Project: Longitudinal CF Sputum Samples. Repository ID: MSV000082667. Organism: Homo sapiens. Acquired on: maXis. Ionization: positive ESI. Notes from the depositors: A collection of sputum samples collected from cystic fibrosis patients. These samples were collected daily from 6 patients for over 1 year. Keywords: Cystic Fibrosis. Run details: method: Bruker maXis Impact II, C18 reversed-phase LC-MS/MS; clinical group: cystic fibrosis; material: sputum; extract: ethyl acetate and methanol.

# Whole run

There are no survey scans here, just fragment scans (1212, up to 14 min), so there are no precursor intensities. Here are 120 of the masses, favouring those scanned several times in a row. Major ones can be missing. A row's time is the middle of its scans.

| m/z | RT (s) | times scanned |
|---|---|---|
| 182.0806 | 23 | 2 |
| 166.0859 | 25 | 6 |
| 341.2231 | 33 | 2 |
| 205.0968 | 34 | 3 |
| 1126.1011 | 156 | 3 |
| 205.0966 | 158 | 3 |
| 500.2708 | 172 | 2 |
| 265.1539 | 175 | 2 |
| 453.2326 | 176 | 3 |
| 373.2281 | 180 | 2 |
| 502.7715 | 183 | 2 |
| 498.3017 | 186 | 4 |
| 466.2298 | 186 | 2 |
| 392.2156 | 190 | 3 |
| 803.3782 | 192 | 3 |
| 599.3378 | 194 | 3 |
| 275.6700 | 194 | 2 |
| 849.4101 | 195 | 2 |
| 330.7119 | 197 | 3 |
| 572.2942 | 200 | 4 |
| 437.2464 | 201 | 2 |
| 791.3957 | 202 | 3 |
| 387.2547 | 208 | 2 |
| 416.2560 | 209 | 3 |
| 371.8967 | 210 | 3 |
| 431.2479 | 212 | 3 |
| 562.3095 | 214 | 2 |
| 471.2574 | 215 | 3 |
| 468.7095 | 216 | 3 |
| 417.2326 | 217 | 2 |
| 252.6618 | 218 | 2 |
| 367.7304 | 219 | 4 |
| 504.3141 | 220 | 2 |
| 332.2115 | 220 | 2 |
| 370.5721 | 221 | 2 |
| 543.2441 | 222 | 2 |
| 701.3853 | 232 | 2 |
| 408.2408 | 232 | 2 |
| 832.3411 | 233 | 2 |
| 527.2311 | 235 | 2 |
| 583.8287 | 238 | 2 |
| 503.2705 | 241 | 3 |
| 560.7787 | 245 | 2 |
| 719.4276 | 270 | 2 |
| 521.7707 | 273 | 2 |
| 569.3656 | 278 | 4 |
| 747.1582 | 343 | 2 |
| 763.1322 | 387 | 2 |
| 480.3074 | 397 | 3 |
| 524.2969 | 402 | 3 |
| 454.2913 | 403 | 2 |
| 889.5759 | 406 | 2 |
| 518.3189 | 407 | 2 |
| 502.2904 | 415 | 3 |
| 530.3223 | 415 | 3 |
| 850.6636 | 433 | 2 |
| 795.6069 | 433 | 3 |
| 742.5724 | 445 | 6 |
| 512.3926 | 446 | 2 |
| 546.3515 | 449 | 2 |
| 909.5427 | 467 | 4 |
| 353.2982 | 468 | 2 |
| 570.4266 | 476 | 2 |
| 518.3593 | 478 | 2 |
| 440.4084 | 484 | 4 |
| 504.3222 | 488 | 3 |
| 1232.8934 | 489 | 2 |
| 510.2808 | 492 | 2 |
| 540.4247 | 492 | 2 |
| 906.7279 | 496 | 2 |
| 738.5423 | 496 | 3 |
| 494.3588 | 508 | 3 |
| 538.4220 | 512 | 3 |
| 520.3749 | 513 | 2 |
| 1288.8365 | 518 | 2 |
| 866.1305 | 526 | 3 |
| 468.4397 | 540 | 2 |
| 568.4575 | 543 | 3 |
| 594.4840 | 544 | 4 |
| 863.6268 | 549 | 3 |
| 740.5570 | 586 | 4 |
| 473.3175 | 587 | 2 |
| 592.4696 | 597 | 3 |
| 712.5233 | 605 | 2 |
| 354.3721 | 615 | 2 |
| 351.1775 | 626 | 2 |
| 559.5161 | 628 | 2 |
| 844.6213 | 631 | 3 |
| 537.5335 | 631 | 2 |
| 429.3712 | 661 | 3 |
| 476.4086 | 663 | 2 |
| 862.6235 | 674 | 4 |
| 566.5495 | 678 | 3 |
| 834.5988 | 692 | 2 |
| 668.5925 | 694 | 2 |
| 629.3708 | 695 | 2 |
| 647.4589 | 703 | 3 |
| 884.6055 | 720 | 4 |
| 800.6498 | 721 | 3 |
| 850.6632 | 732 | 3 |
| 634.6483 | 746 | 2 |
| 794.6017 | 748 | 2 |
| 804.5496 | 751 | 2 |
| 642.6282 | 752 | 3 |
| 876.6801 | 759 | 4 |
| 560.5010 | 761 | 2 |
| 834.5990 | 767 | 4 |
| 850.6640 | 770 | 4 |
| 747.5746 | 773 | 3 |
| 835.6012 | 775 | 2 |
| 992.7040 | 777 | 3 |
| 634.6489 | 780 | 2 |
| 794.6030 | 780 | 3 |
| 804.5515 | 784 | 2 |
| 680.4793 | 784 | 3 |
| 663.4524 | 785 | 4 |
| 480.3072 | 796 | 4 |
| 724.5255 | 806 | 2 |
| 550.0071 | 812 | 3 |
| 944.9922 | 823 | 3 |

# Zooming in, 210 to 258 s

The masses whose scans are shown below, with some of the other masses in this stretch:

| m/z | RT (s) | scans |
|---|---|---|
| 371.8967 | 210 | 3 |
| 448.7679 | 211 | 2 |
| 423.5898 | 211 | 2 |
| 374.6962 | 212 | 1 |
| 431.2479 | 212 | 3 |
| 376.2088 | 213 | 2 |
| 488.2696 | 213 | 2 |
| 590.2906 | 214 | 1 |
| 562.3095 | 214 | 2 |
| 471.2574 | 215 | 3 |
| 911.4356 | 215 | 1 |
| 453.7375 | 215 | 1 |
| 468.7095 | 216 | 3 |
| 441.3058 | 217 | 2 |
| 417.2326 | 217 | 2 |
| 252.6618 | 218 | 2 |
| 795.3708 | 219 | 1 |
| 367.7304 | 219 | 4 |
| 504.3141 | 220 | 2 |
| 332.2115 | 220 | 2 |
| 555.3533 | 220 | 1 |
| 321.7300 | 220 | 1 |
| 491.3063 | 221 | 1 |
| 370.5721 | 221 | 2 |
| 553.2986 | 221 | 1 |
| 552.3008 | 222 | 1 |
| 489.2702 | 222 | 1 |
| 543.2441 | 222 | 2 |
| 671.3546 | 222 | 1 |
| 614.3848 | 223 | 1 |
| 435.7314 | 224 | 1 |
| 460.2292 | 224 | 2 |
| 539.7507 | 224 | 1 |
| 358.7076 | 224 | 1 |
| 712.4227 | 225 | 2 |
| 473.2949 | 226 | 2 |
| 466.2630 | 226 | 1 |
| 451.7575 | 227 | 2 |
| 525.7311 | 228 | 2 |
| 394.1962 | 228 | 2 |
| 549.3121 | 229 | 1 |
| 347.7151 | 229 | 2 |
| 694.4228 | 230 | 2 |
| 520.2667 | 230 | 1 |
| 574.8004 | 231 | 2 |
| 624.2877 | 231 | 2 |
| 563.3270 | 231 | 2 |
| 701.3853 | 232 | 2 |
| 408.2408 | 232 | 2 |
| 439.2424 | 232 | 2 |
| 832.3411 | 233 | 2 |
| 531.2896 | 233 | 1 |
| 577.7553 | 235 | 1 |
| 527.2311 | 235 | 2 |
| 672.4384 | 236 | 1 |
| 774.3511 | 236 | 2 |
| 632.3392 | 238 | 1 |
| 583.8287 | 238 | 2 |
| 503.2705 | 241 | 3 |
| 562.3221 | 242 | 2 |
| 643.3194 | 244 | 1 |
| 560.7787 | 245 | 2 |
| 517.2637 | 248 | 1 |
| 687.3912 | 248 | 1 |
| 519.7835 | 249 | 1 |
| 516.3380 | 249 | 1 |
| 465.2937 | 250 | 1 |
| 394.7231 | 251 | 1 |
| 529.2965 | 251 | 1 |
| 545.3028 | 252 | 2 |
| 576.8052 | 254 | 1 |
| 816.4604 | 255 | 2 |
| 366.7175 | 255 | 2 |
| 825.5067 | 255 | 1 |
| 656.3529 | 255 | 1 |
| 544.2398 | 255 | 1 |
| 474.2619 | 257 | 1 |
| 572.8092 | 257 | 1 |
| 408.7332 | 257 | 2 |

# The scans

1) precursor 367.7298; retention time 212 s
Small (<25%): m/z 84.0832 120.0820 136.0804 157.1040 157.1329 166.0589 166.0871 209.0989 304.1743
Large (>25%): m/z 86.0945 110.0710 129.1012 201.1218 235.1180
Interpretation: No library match. No formula scored well. Small ions: 157.1329 C8H17N2O+, 110.0710 C5H8N3+.

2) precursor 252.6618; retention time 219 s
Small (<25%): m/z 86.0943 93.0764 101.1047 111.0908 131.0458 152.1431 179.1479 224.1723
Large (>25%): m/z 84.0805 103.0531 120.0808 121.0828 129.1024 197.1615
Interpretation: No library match. No formula scored well.

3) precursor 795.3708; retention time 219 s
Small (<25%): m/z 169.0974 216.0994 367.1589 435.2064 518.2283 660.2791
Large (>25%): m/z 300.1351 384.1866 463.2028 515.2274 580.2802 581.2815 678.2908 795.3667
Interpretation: Best ion formula, uncertain: C35H55N8O11S+. Confidence 0.51.
Peak formulas, by exact mass: 216.0994: C9H10N7+; 660.2791: C30H42N7O8S+ (C5H13NO3 lost); 678.2908: C30H44N7O9S+ (C5H11NO2 lost); 795.3667: C35H55N8O11S+ (precursor)

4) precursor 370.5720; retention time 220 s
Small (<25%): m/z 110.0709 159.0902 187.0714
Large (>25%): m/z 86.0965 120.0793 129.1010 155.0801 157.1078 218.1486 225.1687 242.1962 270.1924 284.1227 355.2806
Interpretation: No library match. No formula scored well. Small ions: 157.1078 C6H13N4O+, 110.0709 C5H8N3+, 86.0965 C5H12N+.

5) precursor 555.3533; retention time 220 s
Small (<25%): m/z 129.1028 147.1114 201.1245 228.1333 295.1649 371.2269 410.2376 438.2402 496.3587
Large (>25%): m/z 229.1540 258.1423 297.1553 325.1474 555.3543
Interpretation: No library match. No formula scored well.

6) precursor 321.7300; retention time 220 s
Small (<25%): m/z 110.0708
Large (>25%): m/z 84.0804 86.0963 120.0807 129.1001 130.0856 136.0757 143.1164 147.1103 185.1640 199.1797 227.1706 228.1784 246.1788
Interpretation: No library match. No formula scored well. Small ions: 120.0807 C8H10N+, 110.0708 C5H8N3+, 86.0963 C5H12N+, 84.0804 C5H10N+.

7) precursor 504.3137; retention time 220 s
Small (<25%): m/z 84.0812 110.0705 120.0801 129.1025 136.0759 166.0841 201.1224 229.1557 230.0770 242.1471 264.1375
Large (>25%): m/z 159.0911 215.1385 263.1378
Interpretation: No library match. No formula scored well. Small ions: 159.0911 C10H11N2+, 136.0759 C8H10NO+, 129.1025 C6H13N2O+, 120.0801 C8H10N+, 84.0812 C5H10N+.

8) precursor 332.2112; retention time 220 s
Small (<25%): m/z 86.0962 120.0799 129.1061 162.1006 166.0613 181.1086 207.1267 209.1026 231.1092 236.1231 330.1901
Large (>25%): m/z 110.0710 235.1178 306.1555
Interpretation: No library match. No formula scored well. Small ions: 110.0710 C5H8N3+, 86.0962 C5H12N+.

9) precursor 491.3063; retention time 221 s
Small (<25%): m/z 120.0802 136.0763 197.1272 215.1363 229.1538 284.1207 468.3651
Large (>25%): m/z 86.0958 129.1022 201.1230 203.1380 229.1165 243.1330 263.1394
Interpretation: Best ion formula, uncertain: C22H43N4O8+. Another ion of the same compound would help confirm this. Confidence 0.60.
Peak formulas, by exact mass: 86.0958: C5H12N+; 120.0802: C8H10N+; 129.1022: C6H13N2O+; 136.0763: C8H10NO+; 201.1230: C9H17N2O3+; 203.1380: C9H19N2O3+; 229.1538: C11H21N2O3+; 243.1330: C11H19N2O4+; 263.1394: C14H19N2O3+

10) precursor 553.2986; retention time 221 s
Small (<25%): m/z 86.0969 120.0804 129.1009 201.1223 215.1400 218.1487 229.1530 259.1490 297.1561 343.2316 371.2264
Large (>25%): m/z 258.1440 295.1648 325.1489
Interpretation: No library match. No formula scored well. Small ions: 120.0804 C8H10N+.

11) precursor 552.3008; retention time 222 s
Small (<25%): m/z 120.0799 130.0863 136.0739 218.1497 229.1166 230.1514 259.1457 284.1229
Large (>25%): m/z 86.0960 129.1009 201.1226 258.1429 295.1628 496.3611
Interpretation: Best ion formula, uncertain: C26H42N5O8+. Confidence 0.56.
Peak formulas, by exact mass: 86.0960: C5H12N+; 120.0799: C8H10N+; 130.0863: C6H12NO2+; 136.0739: C6H8N4+•; 201.1226: C9H17N2O3+; 218.1497: C9H20N3O3+; 229.1166: C8H15N5O3+•; 284.1229: C12H18N3O5+

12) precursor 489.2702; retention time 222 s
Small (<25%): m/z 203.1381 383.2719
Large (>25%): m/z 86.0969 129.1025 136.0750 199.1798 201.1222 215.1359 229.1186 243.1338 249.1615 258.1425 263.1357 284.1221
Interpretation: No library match. No formula scored well. Small ions: 136.0750 C8H10NO+, 129.1025 C6H13N2O+.

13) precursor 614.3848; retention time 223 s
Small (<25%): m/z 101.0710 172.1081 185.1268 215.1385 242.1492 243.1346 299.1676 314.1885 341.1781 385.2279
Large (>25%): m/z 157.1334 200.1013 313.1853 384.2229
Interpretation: [M+H]+ of C28H51N7O8; a weak lead is CCC(C)C(NC(=O)C(NC(=O)C(C)NC(=O)C(C)N)C(C)C)C(=O)NC(CCC(N)=O)C(=O)NC(CC(C)C)C(=O)O or something close to it. Confidence 0.51. Likely class: Carboxylic acids and derivatives.
Peak formulas, by exact mass: 101.0710: C4H9N2O+; 157.1334: C8H17N2O+; 172.1081: C7H14N3O2+; 200.1013: C6H12N6O2+•; 215.1385: C10H19N2O3+; 242.1492: C11H20N3O3+; 243.1346: C12H15N6+; 299.1676: C8H23N6O6+; 313.1853: C13H29O8+; 341.1781: C10H25N6O7+; 384.2229: C17H30N5O5+

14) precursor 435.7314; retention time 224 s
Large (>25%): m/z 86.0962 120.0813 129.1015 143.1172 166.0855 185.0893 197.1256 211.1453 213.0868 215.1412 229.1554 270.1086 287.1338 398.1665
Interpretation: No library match. No formula scored well. Small ions: 143.1172 C7H15N2O+, 86.0962 C5H12N+.

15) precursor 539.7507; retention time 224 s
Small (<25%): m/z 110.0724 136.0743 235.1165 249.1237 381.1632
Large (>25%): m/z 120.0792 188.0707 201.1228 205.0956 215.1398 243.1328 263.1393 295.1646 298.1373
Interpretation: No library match. No formula scored well.

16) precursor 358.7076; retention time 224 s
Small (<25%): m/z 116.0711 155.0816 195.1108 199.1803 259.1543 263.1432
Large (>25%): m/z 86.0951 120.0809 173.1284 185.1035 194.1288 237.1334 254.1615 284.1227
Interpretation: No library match. No formula scored well. Small ions: 155.0816 C7H11N2O2+, 120.0809 C8H10N+.

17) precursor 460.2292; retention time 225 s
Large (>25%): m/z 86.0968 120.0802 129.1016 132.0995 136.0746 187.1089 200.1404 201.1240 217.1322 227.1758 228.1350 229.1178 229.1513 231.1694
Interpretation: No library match. No formula scored well. Small ions: 129.1016 C6H13N2O+, 120.0802 C8H10N+, 86.0968 C5H12N+.

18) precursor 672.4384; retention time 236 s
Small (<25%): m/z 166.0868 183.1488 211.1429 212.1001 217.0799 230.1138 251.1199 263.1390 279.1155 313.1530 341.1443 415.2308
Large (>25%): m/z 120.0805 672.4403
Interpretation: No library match. No formula scored well. Small ions: 120.0805 C8H10N+.

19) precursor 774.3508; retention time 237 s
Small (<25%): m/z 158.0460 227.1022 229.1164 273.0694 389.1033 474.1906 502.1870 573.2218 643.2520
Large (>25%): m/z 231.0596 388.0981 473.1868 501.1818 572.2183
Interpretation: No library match. No formula scored well. Small ions: 158.0460 C7H4N5+.

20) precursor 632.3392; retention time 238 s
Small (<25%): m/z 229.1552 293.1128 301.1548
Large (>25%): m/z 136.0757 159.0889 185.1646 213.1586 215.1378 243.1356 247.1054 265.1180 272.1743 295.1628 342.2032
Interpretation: Best ion formula, uncertain: C30H46N7O8+. A better scan would help confirm this. Confidence 0.70.
Peak formulas, by exact mass: 136.0757: C8H10NO+; 185.1646: C10H21N2O+; 213.1586: C11H21N2O2+; 215.1378: C10H19N2O3+; 229.1552: C11H21N2O3+; 243.1356: C12H15N6+; 265.1180: C13H17N2O4+; 272.1743: C14H20N6+•; 293.1128: C14H17N2O5+; 301.1548: C17H21N2O3+; 342.2032: C17H24N7O+

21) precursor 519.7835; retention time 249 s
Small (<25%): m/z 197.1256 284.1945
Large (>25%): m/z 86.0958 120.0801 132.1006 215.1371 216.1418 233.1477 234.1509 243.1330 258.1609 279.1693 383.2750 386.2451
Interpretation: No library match. No formula scored well. Small ions: 120.0801 C8H10N+, 86.0958 C5H12N+.

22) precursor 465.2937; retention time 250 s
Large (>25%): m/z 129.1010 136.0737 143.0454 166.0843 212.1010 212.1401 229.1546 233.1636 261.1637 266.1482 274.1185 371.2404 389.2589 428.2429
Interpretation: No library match. No formula scored well. Small ions: 143.0454 C5H7N2O3+.

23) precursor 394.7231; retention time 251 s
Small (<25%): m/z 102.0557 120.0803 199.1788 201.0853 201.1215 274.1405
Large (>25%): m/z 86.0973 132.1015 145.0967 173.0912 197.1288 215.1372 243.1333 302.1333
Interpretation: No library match. No formula scored well. Small ions: 173.0912 C7H13N2O3+, 145.0967 C6H13N2O2+, 132.1015 C6H14NO2+, 120.0803 C8H10N+.

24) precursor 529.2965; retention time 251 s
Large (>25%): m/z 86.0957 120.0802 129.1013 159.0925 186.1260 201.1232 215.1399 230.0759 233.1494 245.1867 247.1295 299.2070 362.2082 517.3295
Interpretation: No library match. No formula scored well. Small ions: 120.0802 C8H10N+, 86.0957 C5H12N+.

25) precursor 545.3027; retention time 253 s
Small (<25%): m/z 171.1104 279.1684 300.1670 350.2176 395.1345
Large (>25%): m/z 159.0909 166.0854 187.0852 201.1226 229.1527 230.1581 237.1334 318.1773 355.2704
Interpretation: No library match. No formula scored well.

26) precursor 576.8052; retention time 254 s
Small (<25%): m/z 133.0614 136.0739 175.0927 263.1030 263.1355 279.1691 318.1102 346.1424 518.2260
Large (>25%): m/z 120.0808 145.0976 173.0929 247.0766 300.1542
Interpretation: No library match. No formula scored well. Small ions: 120.0808 C8H10N+.

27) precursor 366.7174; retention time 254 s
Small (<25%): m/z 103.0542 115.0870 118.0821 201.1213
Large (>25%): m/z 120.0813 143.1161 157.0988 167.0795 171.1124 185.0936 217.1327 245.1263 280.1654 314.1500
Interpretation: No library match. No formula scored well. Small ions: 103.0542 C8H7+.

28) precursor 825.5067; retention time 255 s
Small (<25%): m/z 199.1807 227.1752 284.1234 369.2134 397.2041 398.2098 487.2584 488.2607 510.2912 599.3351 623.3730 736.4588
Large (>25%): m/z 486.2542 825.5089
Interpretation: Best ion formula, uncertain: C39H69N8O11+. Confidence 0.76.
Peak formulas, by exact mass: 199.1807: C11H23N2O+; 227.1752: C12H23N2O2+; 284.1234: C12H18N3O5+; 397.2041: C13H29N6O8+; 486.2542: C21H36N5O8+; 599.3351: C22H47N8O11+; 736.4588: C36H62N7O9+ (C3H7NO2 lost); 825.5089: C39H69N8O11+ (precursor)

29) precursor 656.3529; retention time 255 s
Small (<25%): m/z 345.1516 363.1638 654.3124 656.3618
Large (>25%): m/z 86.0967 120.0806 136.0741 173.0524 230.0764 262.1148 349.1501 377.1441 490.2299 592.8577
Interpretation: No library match. No formula scored well. Small ions: 120.0806 C8H10N+, 86.0967 C5H12N+.

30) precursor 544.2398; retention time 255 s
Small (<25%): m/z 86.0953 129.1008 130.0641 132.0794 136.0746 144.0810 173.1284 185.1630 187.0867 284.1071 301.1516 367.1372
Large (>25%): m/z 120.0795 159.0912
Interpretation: Best ion formula, uncertain: C26H34N5O8+. Confidence 0.72.
Peak formulas, by exact mass: 86.0953: C5H12N+; 130.0641: C9H8N+; 136.0746: C8H10NO+; 144.0810: C10H10N+; 159.0912: C10H11N2+; 173.1284: C8H17N2O2+; 187.0867: C11H11N2O+; 284.1071: C20H14NO+; 301.1516: C14H23NO6+•; 367.1372: C18H23O8+ (C8H11N5 lost)

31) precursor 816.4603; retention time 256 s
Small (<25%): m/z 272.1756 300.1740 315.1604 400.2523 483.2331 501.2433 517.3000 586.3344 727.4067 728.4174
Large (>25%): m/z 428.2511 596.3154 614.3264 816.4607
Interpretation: Best ion formula, uncertain: C39H62N9O10+. Confidence 0.52.
Peak formulas, by exact mass: 272.1756: C16H22N3O+; 315.1604: C20H19N4+; 816.4607: C39H62N9O10+ (precursor)

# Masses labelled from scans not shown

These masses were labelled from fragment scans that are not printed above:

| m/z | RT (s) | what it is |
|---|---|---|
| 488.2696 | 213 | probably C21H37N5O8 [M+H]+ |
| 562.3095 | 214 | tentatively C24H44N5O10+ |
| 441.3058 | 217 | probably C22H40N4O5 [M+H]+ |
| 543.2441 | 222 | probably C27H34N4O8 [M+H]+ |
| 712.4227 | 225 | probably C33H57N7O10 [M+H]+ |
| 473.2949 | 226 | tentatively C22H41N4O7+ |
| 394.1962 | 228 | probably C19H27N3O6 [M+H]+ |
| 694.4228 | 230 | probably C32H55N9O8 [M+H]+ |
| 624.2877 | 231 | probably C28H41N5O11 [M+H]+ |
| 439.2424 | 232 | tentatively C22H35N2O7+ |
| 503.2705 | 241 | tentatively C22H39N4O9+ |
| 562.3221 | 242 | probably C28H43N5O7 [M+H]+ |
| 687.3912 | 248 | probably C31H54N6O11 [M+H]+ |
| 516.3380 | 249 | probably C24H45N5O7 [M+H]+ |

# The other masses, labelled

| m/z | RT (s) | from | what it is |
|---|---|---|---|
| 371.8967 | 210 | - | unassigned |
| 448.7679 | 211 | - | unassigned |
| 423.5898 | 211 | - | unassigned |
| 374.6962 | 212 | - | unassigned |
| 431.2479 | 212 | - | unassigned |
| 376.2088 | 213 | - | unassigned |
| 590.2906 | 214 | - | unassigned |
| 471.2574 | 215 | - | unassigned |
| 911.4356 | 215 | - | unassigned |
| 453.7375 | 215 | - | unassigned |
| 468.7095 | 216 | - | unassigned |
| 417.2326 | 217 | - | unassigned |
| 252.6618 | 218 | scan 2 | unassigned |
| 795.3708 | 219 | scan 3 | tentatively C35H55N8O11S+ |
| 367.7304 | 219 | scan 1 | unassigned |
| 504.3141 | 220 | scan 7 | unassigned |
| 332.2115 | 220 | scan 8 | unassigned |
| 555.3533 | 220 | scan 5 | unassigned |
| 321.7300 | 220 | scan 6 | unassigned |
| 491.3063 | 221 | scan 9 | tentatively C22H43N4O8+ |
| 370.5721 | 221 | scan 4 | unassigned |
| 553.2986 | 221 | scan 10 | unassigned |
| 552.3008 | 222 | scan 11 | tentatively C26H42N5O8+ |
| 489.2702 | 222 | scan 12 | unassigned |
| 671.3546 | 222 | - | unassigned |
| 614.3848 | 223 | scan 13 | tentatively CCC(C)C(NC(=O)C(NC(=O)C(C)NC(=O)C(C)N)C(C)C)C(=O)NC(CCC(N)=O)C(=O)NC(CC(C)C)C(=O)O or an isomer, C28H51N7O8 [M+H]+ |
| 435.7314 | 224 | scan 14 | unassigned |
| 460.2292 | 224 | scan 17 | unassigned |
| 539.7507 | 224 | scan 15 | unassigned |
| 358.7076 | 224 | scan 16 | unassigned |
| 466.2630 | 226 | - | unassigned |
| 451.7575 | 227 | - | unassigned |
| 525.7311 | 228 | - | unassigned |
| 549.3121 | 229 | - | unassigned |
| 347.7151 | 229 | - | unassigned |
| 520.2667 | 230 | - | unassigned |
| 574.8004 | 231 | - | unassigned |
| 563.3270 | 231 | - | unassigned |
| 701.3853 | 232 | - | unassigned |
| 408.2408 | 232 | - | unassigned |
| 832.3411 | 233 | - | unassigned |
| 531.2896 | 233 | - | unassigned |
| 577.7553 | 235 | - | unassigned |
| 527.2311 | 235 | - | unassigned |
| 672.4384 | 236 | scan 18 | unassigned |
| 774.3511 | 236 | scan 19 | unassigned |
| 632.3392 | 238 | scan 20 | tentatively C30H46N7O8+ |
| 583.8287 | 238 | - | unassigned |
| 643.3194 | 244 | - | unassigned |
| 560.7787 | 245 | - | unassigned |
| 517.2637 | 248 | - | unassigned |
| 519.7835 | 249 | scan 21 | unassigned |
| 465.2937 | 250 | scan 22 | unassigned |
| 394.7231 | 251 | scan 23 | unassigned |
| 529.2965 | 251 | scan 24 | unassigned |
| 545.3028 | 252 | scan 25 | unassigned |
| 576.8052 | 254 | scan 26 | unassigned |
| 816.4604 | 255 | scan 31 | tentatively C39H62N9O10+ |
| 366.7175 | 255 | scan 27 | unassigned |
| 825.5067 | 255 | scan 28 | tentatively C39H69N8O11+ |
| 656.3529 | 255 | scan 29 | unassigned |
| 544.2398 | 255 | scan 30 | tentatively C26H34N5O8+ |
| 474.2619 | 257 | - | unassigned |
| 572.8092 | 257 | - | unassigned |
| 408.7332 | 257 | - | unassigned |